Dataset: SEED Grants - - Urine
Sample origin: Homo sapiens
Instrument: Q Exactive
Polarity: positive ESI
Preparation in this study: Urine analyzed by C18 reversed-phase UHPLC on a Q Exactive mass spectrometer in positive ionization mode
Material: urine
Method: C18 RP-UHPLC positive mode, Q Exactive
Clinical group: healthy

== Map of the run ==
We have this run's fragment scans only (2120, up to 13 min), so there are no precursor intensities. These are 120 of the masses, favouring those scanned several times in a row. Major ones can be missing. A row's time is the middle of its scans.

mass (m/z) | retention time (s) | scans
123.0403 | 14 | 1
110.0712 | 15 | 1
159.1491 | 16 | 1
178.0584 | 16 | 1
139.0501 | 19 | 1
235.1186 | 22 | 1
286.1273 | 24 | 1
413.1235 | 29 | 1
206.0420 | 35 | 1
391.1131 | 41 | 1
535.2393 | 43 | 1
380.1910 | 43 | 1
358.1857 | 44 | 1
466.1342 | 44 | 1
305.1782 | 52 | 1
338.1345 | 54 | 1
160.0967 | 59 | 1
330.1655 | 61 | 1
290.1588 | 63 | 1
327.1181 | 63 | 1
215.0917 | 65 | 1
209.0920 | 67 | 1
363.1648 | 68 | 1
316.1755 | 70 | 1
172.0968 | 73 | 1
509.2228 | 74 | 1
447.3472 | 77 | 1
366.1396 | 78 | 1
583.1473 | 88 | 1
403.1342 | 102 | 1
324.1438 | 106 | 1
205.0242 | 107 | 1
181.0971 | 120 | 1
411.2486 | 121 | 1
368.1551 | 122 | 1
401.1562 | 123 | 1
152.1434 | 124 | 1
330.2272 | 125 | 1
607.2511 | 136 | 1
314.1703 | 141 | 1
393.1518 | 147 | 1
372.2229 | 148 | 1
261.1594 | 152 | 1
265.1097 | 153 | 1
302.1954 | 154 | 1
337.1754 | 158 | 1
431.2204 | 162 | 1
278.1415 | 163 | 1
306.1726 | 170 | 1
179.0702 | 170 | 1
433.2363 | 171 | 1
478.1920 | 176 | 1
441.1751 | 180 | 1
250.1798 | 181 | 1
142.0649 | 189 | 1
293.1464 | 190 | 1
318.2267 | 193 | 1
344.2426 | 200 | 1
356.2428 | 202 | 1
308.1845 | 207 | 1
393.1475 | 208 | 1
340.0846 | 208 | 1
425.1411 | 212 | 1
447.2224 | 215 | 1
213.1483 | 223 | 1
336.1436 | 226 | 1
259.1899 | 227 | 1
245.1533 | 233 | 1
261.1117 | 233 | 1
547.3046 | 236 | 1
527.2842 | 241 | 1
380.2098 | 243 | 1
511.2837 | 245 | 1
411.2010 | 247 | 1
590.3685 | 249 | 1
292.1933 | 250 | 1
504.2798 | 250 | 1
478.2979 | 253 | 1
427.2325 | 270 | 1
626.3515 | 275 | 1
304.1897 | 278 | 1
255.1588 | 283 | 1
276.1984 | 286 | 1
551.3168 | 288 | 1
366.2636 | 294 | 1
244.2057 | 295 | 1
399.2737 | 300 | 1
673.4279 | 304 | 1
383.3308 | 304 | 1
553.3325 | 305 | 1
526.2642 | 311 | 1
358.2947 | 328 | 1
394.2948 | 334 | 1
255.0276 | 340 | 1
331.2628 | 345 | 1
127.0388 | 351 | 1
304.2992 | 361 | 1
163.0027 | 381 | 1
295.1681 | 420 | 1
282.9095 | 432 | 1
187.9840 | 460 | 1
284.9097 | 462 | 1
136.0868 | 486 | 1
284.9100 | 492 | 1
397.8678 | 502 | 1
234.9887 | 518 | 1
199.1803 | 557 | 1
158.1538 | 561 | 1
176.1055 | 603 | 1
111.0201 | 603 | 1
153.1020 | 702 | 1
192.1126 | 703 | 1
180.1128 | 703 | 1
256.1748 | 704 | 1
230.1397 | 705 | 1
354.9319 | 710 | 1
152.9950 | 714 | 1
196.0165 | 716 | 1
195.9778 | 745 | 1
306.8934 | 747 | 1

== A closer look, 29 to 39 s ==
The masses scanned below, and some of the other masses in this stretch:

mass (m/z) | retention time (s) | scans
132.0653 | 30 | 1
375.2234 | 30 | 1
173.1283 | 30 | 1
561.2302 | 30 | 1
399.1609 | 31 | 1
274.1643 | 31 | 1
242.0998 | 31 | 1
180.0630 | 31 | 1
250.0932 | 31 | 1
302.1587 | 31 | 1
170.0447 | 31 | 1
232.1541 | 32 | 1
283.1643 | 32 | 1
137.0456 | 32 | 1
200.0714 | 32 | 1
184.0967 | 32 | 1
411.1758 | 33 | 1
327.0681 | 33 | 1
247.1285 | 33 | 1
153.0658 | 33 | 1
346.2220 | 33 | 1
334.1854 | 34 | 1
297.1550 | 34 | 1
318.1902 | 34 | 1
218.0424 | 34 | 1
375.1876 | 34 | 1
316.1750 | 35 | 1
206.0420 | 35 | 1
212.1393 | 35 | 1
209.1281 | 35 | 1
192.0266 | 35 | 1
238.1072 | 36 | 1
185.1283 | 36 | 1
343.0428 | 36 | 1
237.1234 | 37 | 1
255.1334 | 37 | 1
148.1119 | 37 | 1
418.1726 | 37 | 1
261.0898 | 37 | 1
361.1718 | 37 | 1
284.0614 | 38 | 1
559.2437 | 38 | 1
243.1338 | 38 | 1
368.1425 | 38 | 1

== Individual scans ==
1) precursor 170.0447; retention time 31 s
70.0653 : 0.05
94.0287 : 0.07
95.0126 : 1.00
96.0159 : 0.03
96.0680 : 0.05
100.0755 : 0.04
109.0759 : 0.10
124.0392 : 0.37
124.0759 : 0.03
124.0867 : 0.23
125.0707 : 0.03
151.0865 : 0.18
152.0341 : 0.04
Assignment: [M+H]+ of C7H7NO4; best candidate, uncertain: N-(2-furoyl)glycine, O=C(O)CNC(=O)c1ccco1. A better scan would help confirm this. Estimated probability 0.55.
Peak assignments: 70.0653 C4H8N+ loss of C3O4 | 94.0287 C5H4NO+ loss of C2H4O3 | 95.0126 C5H3O2+ loss of C2H5NO2 | 124.0392 C6H6NO2+ loss of CH2O2
Candidates for C7H7NO4 [M+H]+, with the chance of each: N-(2-furoyl)glycine, O=C(O)CNC(=O)c1ccco1: 0.55 | something else: 0.45

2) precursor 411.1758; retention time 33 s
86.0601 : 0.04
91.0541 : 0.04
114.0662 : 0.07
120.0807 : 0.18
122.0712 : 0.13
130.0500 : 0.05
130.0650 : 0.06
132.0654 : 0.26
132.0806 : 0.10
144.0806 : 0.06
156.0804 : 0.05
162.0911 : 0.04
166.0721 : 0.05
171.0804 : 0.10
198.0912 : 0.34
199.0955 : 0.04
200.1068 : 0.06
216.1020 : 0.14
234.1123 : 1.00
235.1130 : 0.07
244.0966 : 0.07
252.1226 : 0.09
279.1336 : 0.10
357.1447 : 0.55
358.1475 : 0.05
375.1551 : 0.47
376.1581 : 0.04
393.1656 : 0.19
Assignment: C19H27N2O8+; most likely C19H26N2O8 as [M+H]+. No structure assigned. Estimated probability 0.96.
Peak assignments: 91.0541 C7H7+ | 120.0807 C8H10N+ | 130.0500 C5H8NO3+ | 130.0650 C9H8N+ | 132.0654 C5H10NO3+ | 132.0806 C9H10N+ | 144.0806 C10H10N+ | 156.0804 C11H10N+ | 171.0804 C12H11O+ | 198.0912 C13H12NO+ | 200.1068 C13H14NO+ | 216.1020 C13H14NO2+ loss of C6H13NO6 | 234.1123 C13H16NO3+ loss of C6H11NO5 | 244.0966 C14H14NO3+ loss of C5H13NO5 | 252.1226 C13H18NO4+ loss of C6H9NO4 | 279.1336 C14H19N2O4+ loss of C5H8O4 | 357.1447 C19H21N2O5+ loss of 3 H2O | 375.1551 C19H23N2O6+ loss of 2 H2O | 393.1656 C19H25N2O7+ loss of H2O

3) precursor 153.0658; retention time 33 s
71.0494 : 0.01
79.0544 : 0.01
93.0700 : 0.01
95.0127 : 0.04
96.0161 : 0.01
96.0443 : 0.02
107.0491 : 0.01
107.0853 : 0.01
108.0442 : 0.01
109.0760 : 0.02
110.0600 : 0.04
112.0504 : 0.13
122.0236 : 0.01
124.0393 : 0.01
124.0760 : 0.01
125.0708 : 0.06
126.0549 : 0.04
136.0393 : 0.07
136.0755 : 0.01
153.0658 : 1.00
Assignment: Ion formula C7H9N2O2+; adduct and structure open. Estimated probability 1.00.
Peak assignments: 71.0494 C4H7O+ loss of C3H2N2O | 79.0544 C6H7+ loss of CH2N2O2 | 95.0127 C5H3O2+ loss of C2H6N2 | 96.0443 C5H6NO+ loss of C2H3NO | 108.0442 C6H6NO+ loss of CH3NO | 109.0760 C6H9N2+ loss of CO2 | 110.0600 C6H8NO+ loss of HNCO | 122.0236 C6H4NO2+ loss of CH5N | 124.0393 C6H6NO2+ loss of CH3N | 125.0708 C6H9N2O+ loss of CO | 126.0549 C6H8NO2+ loss of HCN | 136.0393 C7H6NO2+ loss of NH3 | 153.0658 C7H9N2O2+ precursor

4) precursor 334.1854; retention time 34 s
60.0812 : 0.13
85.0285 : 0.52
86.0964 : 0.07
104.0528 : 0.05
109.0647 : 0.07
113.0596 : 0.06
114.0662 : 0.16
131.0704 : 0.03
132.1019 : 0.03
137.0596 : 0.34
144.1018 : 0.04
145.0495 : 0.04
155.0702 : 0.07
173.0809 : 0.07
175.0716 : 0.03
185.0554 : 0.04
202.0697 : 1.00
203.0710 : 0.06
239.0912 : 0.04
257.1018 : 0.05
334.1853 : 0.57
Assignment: Ion formula C15H28NO7+; adduct and structure open.

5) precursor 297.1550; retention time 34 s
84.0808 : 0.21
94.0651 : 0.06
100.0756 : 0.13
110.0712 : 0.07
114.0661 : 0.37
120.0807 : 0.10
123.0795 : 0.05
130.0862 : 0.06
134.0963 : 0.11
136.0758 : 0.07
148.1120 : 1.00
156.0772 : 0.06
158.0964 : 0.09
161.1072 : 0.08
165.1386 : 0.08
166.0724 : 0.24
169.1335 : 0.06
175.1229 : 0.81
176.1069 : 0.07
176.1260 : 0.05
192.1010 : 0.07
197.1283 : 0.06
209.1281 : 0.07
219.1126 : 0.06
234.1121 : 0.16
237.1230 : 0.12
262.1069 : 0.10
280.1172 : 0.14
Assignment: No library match. Tentative formulas, best first: C13H21N4O4+ 0.36. Low-mass fragments fit 169.1335 C9H17N2O+, 165.1386 C10H17N2+, 161.1072 C10H13N2+, 136.0758 C8H10NO+, 134.0963 C9H12N+, 130.0862 C6H12NO2+, 120.0807 C8H10N+, 114.0661 C4H8N3O+, 110.0712 C5H8N3+, 100.0756 C5H10NO+, 94.0651 C6H8N+, 84.0808 C5H10N+. Often a marker: 84.0808 (lysine or pipecolate immonium); isomers are possible.

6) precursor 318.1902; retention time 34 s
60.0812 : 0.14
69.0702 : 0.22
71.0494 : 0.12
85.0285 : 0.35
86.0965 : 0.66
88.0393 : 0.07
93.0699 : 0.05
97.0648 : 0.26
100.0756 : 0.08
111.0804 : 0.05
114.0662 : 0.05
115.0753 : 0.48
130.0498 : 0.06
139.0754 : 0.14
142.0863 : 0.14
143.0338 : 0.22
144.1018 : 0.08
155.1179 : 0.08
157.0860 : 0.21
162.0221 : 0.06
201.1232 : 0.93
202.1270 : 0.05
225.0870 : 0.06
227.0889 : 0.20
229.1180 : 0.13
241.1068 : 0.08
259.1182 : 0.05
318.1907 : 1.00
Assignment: C15H28NO6+; most likely C15H27NO6 as [M+H]+. No structure assigned. Estimated probability 0.85.
Peak assignments: 60.0812 C3H10N+ | 69.0702 C5H9+ | 71.0494 C4H7O+ | 85.0285 C4H5O2+ | 86.0965 C5H12N+ | 88.0393 C3H6NO2+ | 93.0699 C7H9+ | 97.0648 C6H9O+ | 100.0756 C5H10NO+ | 111.0804 C7H11O+ | 115.0753 C6H11O2+ | 130.0498 C5H8NO3+ loss of C10H20O3 | 139.0754 C8H11O2+ loss of C7H17NO4 | 142.0863 C7H12NO2+ loss of C8H16O4 | 143.0338 C6H7O4+ loss of C9H21NO2 | 144.1018 C7H14NO2+ loss of C8H14O4 | 157.0860 C8H13O3+ loss of C7H15NO3 | 241.1068 C12H17O5+ | 259.1182 C12H19O6+ loss of C3H9N | 318.1907 C15H28NO6+ precursor

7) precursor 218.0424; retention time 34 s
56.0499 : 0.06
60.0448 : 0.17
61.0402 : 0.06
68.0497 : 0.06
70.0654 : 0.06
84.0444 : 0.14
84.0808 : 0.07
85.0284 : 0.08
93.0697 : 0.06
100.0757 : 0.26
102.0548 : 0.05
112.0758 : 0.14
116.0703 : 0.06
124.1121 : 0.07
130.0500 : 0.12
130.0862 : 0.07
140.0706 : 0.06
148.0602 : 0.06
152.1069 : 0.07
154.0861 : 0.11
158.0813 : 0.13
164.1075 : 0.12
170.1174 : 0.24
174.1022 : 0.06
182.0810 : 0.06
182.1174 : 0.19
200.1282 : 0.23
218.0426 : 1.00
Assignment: Ion formula C9H9NNaO4+; adduct and structure open. Another ion of the same compound would help confirm this.

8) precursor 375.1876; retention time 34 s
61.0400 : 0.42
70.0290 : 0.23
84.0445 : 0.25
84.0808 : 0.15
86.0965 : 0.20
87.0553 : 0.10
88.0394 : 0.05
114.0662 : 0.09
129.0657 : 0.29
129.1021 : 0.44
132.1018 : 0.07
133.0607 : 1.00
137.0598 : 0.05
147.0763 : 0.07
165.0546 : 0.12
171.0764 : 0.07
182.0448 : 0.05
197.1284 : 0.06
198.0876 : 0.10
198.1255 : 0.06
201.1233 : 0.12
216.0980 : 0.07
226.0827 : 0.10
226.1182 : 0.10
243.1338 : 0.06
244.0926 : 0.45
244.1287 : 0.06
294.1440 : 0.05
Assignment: C15H27N4O7+; most likely C15H26N4O7 as [M+H]+. No structure assigned. Estimated probability 0.93.
Peak assignments: 70.0290 C3H4NO+ | 84.0445 C4H6NO+ | 84.0808 C5H10N+ | 86.0965 C5H12N+ | 87.0553 C3H7N2O+ | 88.0394 C3H6NO2+ | 114.0662 C4H8N3O+ | 129.0657 C5H9N2O2+ | 129.1021 C6H13N2O+ | 132.1018 C6H14NO2+ | 133.0607 C4H9N2O3+ | 137.0598 C8H9O2+ | 147.0763 C5H11N2O3+ | 165.0546 C9H9O3+ | 171.0764 C7H11N2O3+ | 182.0448 C8H8NO4+ loss of C7H19N3O3 | 197.1284 C10H17N2O2+ loss of C5H10N2O5 | 198.0876 C8H12N3O3+ loss of C7H15NO4 | 201.1233 C9H17N2O3+ loss of C6H10N2O4 | 216.0980 C8H14N3O4+ loss of C7H13NO3 | 226.0827 C9H12N3O4+ loss of C6H15NO3 | 226.1182 C10H16N3O3+ loss of C5H11NO4 | 243.1338 C11H19N2O4+ loss of C4H8N2O3 | 244.0926 C9H14N3O5+ loss of C6H13NO2 | 244.1287 C10H18N3O4+ loss of C5H9NO3 | 294.1440 C14H20N3O4+

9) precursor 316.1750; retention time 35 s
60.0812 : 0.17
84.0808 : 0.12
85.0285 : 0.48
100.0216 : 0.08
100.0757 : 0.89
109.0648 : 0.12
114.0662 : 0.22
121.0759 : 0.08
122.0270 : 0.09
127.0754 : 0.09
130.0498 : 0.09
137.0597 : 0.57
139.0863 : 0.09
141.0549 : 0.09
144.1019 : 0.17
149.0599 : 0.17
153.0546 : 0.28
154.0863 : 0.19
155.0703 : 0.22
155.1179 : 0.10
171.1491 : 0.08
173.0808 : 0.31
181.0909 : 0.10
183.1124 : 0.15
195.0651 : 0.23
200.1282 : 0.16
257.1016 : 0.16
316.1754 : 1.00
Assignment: acylcarnitine; CAR 8:2;O2; C15H25NO6; [M+H]+.
Peak assignments: 60.0812 C3H10N+ | 84.0808 C5H10N+ | 85.0285 C4H5O2+ | 100.0757 C5H10NO+ | 109.0648 C7H9O+ | 127.0754 C7H11O2+ loss of C8H15NO4 | 130.0498 C5H8NO3+ loss of C10H18O3 | 137.0597 C8H9O2+ loss of C7H17NO4 | 141.0549 C7H9O3+ loss of C8H17NO3 | 144.1019 C7H14NO2+ loss of C8H12O4 | 149.0599 C9H9O2+ | 153.0546 C8H9O3+ loss of C7H17NO3 | 154.0863 C8H12NO2+ loss of C7H14O4 | 155.0703 C8H11O3+ loss of C7H15NO3 | 173.0808 C8H13O4+ loss of C7H13NO2 | 200.1282 C10H18NO3+ loss of C5H8O3 | 257.1016 C12H17O6+ loss of C3H9N | 316.1754 C15H26NO6+ precursor

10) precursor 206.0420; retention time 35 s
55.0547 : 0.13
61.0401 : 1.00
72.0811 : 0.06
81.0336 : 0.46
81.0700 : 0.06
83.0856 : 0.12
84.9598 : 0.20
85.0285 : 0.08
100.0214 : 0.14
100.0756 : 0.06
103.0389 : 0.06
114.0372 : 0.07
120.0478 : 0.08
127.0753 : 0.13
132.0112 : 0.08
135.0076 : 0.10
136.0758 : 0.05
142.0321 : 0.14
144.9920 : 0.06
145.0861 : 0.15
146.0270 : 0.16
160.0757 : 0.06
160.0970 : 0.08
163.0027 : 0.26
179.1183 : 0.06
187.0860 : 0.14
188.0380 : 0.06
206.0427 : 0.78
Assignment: Ion formula probably C8H9NNaO4+. Another ion of the same compound would help confirm this.

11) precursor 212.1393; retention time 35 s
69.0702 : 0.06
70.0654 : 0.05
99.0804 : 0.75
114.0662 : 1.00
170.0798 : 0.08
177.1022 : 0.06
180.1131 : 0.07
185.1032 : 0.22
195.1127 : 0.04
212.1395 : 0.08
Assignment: Ion formula C10H18N3O2+; adduct and structure open. Estimated probability 0.99.
Peak assignments: 69.0702 C5H9+ loss of C5H9N3O2 | 70.0654 C4H8N+ loss of C6H10N2O2 | 99.0804 C6H11O+ loss of C4H7N3O | 114.0662 C4H8N3O+ loss of C6H10O | 177.1022 C10H13N2O+ loss of H2O + NH3 | 180.1131 C9H14N3O+ loss of CH4O | 195.1127 C10H15N2O2+ loss of NH3 | 212.1395 C10H18N3O2+ precursor

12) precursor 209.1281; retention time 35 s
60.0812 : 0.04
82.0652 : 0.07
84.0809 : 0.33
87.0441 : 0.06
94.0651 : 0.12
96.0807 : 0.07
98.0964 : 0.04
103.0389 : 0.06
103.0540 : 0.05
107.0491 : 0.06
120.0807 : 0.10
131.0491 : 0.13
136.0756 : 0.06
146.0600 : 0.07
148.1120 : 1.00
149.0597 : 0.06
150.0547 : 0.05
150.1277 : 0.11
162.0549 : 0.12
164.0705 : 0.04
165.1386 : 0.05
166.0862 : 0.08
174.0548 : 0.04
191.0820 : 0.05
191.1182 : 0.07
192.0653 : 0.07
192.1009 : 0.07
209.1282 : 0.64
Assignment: Ion formula C11H17N2O2+; adduct and structure open. Estimated probability 1.00.
Peak assignments: 60.0812 C3H10N+ loss of C8H7NO2 | 82.0652 C5H8N+ loss of C6H9NO2 | 84.0809 C5H10N+ loss of C6H7NO2 | 87.0441 C4H7O2+ loss of C7H10N2 | 94.0651 C6H8N+ loss of C5H9NO2 | 96.0807 C6H10N+ loss of C5H7NO2 | 98.0964 C6H12N+ loss of C5H5NO2 | 103.0540 C8H7+ loss of C3H10N2O2 | 107.0491 C7H7O+ loss of C4H10N2O | 120.0807 C8H10N+ loss of C3H7NO2 | 131.0491 C9H7O+ | 136.0756 C8H10NO+ loss of C3H7NO | 146.0600 C9H8NO+ | 148.1120 C10H14N+ loss of CH3NO2 | 149.0597 C9H9O2+ loss of C2H8N2 | 150.0547 C8H8NO2+ loss of C3H9N | 150.1277 C10H16N+ loss of CHNO2 | 165.1386 C10H17N2+ loss of CO2 | 166.0862 C9H12NO2+ loss of C2H5N | 191.1182 C11H15N2O+ loss of H2O | 192.1009 C11H14NO2+ loss of NH3 | 209.1282 C11H17N2O2+ precursor

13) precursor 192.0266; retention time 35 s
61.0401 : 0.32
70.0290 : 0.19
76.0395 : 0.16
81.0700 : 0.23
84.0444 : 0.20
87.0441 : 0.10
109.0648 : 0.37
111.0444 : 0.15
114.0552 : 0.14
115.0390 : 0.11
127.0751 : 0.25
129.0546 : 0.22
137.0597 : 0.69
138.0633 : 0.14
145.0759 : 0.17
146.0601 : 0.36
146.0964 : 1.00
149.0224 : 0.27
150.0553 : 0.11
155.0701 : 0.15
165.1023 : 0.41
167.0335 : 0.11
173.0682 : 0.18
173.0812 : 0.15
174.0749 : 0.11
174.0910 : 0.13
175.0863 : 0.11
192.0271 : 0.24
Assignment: Elutes with scan 1, and together they fit one molecule, C7H7NO4, as [M+H]+ there and [M+Na]+ here. So this ion is probably C7H7NNaO4+.

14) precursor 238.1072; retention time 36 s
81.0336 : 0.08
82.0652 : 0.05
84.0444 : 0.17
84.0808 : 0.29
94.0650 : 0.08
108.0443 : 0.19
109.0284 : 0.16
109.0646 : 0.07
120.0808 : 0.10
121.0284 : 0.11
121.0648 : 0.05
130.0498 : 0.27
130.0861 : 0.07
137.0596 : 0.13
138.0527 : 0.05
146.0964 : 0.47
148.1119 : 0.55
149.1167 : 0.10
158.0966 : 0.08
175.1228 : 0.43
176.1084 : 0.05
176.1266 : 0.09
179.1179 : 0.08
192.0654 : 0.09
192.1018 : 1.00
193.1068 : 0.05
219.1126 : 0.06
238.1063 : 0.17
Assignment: C12H16NO4+; most likely C12H15NO4 as [M+H]+. No structure assigned. Estimated probability 0.95.
Peak assignments: 81.0336 C5H5O+ loss of C7H11NO3 | 82.0652 C5H8N+ loss of C7H8O4 | 84.0444 C4H6NO+ loss of C8H10O3 | 84.0808 C5H10N+ loss of C7H6O4 | 94.0650 C6H8N+ loss of C6H8O4 | 108.0443 C6H6NO+ loss of C6H10O3 | 109.0284 C6H5O2+ loss of C6H11NO2 | 109.0646 C7H9O+ loss of C5H7NO3 | 120.0808 C8H10N+ loss of C4H6O4 | 121.0284 C7H5O2+ loss of C5H11NO2 | 121.0648 C8H9O+ loss of C4H7NO3 | 130.0498 C5H8NO3+ loss of C7H8O | 130.0861 C6H12NO2+ loss of C6H4O2 | 137.0596 C8H9O2+ loss of C4H7NO2 | 146.0964 C10H12N+ loss of C2H4O4 | 148.1119 C10H14N+ loss of C2H2O4 | 158.0966 C11H12N+ loss of CH4O4 | 192.0654 C10H10NO3+ loss of C2H6O | 192.1018 C11H14NO2+ loss of CH2O2 | 238.1063 C12H16NO4+ precursor

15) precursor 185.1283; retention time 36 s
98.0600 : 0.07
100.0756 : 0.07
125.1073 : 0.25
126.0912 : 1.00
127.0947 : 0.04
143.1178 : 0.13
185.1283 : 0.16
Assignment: Ion formula C9H17N2O2+; adduct and structure open. Estimated probability 1.00.
Peak assignments: 98.0600 C5H8NO+ loss of C4H9NO | 100.0756 C5H10NO+ loss of C4H7NO | 125.1073 C7H13N2+ loss of C2H4O2 | 126.0912 C7H12NO+ loss of C2H5NO | 143.1178 C7H15N2O+ loss of C2H2O | 185.1283 C9H17N2O2+ precursor

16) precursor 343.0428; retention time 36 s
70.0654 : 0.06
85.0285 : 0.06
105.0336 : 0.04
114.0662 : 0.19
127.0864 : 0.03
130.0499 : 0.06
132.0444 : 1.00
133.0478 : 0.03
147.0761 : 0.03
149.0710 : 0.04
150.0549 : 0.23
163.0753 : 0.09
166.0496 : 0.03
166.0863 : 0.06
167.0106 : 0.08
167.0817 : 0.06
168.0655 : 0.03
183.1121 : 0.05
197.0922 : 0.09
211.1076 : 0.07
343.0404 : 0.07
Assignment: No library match. Formula: undetermined. Low-mass fragments fit 167.0817 C8H11N2O2+, 130.0499 C5H8NO3+, 114.0662 C4H8N3O+, 85.0285 C4H5O2+, 70.0654 C4H8N+.

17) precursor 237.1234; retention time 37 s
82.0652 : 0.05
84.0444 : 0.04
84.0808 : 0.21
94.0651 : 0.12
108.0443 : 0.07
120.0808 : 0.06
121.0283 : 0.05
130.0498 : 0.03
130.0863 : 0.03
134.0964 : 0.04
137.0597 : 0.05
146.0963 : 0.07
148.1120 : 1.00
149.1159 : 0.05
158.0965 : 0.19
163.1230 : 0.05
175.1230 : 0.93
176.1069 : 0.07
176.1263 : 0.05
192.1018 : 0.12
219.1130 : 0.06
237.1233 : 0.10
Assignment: Ion formula C12H17N2O3+; adduct and structure open. Estimated probability 1.00.
Peak assignments: 82.0652 C5H8N+ loss of C7H9NO3 | 84.0444 C4H6NO+ loss of C8H11NO2 | 84.0808 C5H10N+ loss of C7H7NO3 | 94.0651 C6H8N+ loss of C6H9NO3 | 108.0443 C6H6NO+ loss of C6H11NO2 | 120.0808 C8H10N+ loss of C4H7NO3 | 121.0283 C7H5O2+ loss of C5H12N2O | 137.0597 C8H9O2+ loss of C4H8N2O | 146.0963 C10H12N+ loss of C2H5NO3 | 148.1120 C10H14N+ loss of C2H3NO3 | 158.0965 C11H12N+ loss of CH5NO3 | 163.1230 C10H15N2+ loss of C2H2O3 | 175.1230 C11H15N2+ loss of CH2O3 | 176.1069 C11H14NO+ loss of CH3NO2 | 192.1018 C11H14NO2+ loss of CH3NO | 219.1130 C12H15N2O2+ loss of H2O | 237.1233 C12H17N2O3+ precursor

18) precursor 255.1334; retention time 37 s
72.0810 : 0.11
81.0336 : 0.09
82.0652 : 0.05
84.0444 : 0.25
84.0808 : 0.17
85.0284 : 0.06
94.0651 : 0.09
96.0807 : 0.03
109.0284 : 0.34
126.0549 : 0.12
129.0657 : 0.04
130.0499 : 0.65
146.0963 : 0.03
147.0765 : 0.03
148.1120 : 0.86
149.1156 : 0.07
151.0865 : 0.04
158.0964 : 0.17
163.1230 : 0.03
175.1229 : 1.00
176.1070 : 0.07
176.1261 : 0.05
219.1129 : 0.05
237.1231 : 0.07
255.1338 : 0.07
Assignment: Appears at about the same time as scan 14, and the two masses fit one molecule, C12H15NO4, as [M+H]+ there and [M+NH4]+ here. The ion is then C12H19N2O4+.
Peak assignments: 72.0810 C4H10N+ loss of C8H9NO4 | 81.0336 C5H5O+ loss of C7H14N2O3 | 82.0652 C5H8N+ loss of C7H11NO4 | 84.0444 C4H6NO+ loss of C8H13NO3 | 84.0808 C5H10N+ loss of C7H9NO4 | 85.0284 C4H5O2+ loss of C8H14N2O2 | 94.0651 C6H8N+ loss of C6H11NO4 | 109.0284 C6H5O2+ loss of C6H14N2O2 | 126.0549 C6H8NO2+ loss of C6H11NO2 | 129.0657 C5H9N2O2+ loss of C7H10O2 | 130.0499 C5H8NO3+ loss of C7H11NO | 148.1120 C10H14N+ loss of C2H5NO4 | 151.0865 C8H11N2O+ loss of C4H8O3 | 158.0964 C11H12N+ | 175.1229 C11H15N2+ loss of CH4O4 | 176.1070 C11H14NO+ loss of CH5NO3 | 219.1129 C12H15N2O2+ loss of 2 H2O | 237.1231 C12H17N2O3+ loss of H2O | 255.1338 C12H19N2O4+ precursor
Candidates for C12H18N2O4 [M+H]+, with the chance of each: pyrraline, NC(CCCCn1c(C=O)ccc1CO)C(=O)O: 0.21 | CCC=CC=CC(=O)NC(CCC(N)=O)C(=O)O (in silico): 0.03 | something else: 0.76

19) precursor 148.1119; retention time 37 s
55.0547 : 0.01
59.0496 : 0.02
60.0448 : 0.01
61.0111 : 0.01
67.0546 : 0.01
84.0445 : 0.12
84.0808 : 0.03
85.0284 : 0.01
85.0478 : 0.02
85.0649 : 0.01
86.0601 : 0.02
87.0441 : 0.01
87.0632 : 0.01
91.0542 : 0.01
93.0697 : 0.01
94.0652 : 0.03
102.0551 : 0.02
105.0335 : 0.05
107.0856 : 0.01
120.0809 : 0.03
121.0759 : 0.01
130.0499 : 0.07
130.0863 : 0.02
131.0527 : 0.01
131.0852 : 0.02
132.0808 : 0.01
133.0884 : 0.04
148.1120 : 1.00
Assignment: Ion formula C10H14N+; adduct and structure open. Possibly formed in the source.

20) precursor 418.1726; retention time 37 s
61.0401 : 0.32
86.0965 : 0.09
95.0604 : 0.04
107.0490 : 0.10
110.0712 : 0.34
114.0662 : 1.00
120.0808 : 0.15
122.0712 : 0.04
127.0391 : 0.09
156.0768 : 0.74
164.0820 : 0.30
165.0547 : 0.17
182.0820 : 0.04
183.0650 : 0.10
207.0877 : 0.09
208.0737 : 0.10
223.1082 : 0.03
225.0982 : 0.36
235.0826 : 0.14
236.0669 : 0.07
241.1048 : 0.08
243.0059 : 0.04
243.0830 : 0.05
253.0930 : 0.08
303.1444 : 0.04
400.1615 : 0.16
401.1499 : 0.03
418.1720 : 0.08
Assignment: Tentatively NC(CC(=O)O)C(=O)NC(Cc1cnc[nH]1)C(=O)NC(Cc1ccccc1)C(=O)O or a related isomer (C19H23N5O6, [M+H]+). Estimated probability 0.52.
Peak assignments: 86.0965 C5H12N+ | 107.0490 C7H7O+ | 110.0712 C5H8N3+ | 114.0662 C4H8N3O+ | 120.0808 C8H10N+ | 122.0712 C6H8N3+ | 127.0391 C6H7O3+ | 156.0768 C6H10N3O2+ | 164.0820 C8H10N3O+ | 165.0547 C9H9O3+ | 183.0650 C9H11O4+ | 207.0877 C9H11N4O2+ | 225.0982 C9H13N4O3+ loss of C10H11NO3 | 235.0826 C10H11N4O3+ loss of C9H13NO3 | 236.0669 C10H10N3O4+ loss of C9H14N2O2 | 253.0930 C10H13N4O4+ loss of C9H11NO2 | 303.1444 C15H19N4O3+ loss of C4H5NO3 | 400.1615 C19H22N5O5+ loss of H2O | 418.1720 C19H24N5O6+ precursor
Candidates for C19H23N5O6 [M+H]+, with the chance of each: NC(CC(=O)O)C(=O)NC(Cc1cnc[nH]1)C(=O)NC(Cc1ccccc1)C(=O)O: 0.26 | something else: 0.74

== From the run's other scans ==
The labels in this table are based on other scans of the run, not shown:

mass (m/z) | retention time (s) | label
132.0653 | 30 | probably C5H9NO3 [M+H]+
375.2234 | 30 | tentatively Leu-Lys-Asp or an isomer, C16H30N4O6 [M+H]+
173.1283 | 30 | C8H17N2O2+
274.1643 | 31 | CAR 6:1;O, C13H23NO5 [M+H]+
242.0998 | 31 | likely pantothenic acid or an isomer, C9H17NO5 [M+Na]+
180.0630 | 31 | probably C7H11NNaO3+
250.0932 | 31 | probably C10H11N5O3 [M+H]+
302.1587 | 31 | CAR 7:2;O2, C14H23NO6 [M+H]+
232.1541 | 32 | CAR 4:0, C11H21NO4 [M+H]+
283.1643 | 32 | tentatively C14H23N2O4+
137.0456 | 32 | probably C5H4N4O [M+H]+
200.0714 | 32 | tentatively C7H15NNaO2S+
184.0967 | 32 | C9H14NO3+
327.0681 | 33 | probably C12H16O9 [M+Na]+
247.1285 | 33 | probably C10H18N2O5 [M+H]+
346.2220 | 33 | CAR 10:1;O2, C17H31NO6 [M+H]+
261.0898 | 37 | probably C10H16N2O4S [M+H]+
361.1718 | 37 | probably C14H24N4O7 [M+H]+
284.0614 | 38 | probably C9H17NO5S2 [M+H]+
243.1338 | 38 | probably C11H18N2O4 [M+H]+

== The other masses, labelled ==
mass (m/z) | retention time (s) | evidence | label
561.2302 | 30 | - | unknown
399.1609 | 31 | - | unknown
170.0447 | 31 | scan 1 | tentatively N-(2-furoyl)glycine, C7H7NO4 [M+H]+
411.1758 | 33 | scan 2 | probably C19H26N2O8 [M+H]+
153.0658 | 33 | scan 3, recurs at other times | C7H9N2O2+ (perhaps background, or a peak's tail)
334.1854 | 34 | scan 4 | probably C15H28NO7+
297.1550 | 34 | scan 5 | unknown
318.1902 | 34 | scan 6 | probably C15H27NO6 [M+H]+
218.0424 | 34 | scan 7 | probably C9H9NNaO4+
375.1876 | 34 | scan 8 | probably C15H26N4O7 [M+H]+
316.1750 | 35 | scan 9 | CAR 8:2;O2, C15H25NO6 [M+H]+
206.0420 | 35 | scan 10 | tentatively C8H9NNaO4+
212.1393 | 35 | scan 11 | C10H18N3O2+
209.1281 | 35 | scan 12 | C11H17N2O2+
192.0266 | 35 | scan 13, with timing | probably [M+Na]+ of the molecule that gives 170.0447 (tentatively N-(2-furoyl)glycine)
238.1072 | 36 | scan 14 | probably C12H15NO4 [M+H]+
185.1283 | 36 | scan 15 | C9H17N2O2+
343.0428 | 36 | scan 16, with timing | probably [M+K]+ of the molecule that gives 327.0681 (C12H16O9)
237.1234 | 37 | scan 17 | C12H17N2O3+
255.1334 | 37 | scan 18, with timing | probably [M+NH4]+ of the molecule that gives 238.1072 (C12H15NO4)
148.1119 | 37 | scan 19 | probably C10H14N+
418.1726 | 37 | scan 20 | tentatively NC(CC(=O)O)C(=O)NC(Cc1cnc[nH]1)C(=O)NC(Cc1ccccc1)C(=O)O or an isomer, C19H23N5O6 [M+H]+
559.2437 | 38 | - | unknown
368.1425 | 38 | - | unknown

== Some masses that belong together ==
- At 31 s, 2 masses probably come from one molecule, tentatively N-(2-furoyl)glycine (C7H7NO4): 170.0447 [M+H]+ and 192.0266 [M+Na]+.
- At 33 s, 2 masses probably come from one molecule, C12H16O9: 327.0681 [M+Na]+ and 343.0428 [M+K]+.
- At 36 s, 2 masses probably come from one molecule, C12H15NO4: 238.1072 [M+H]+ and 255.1334 [M+NH4]+.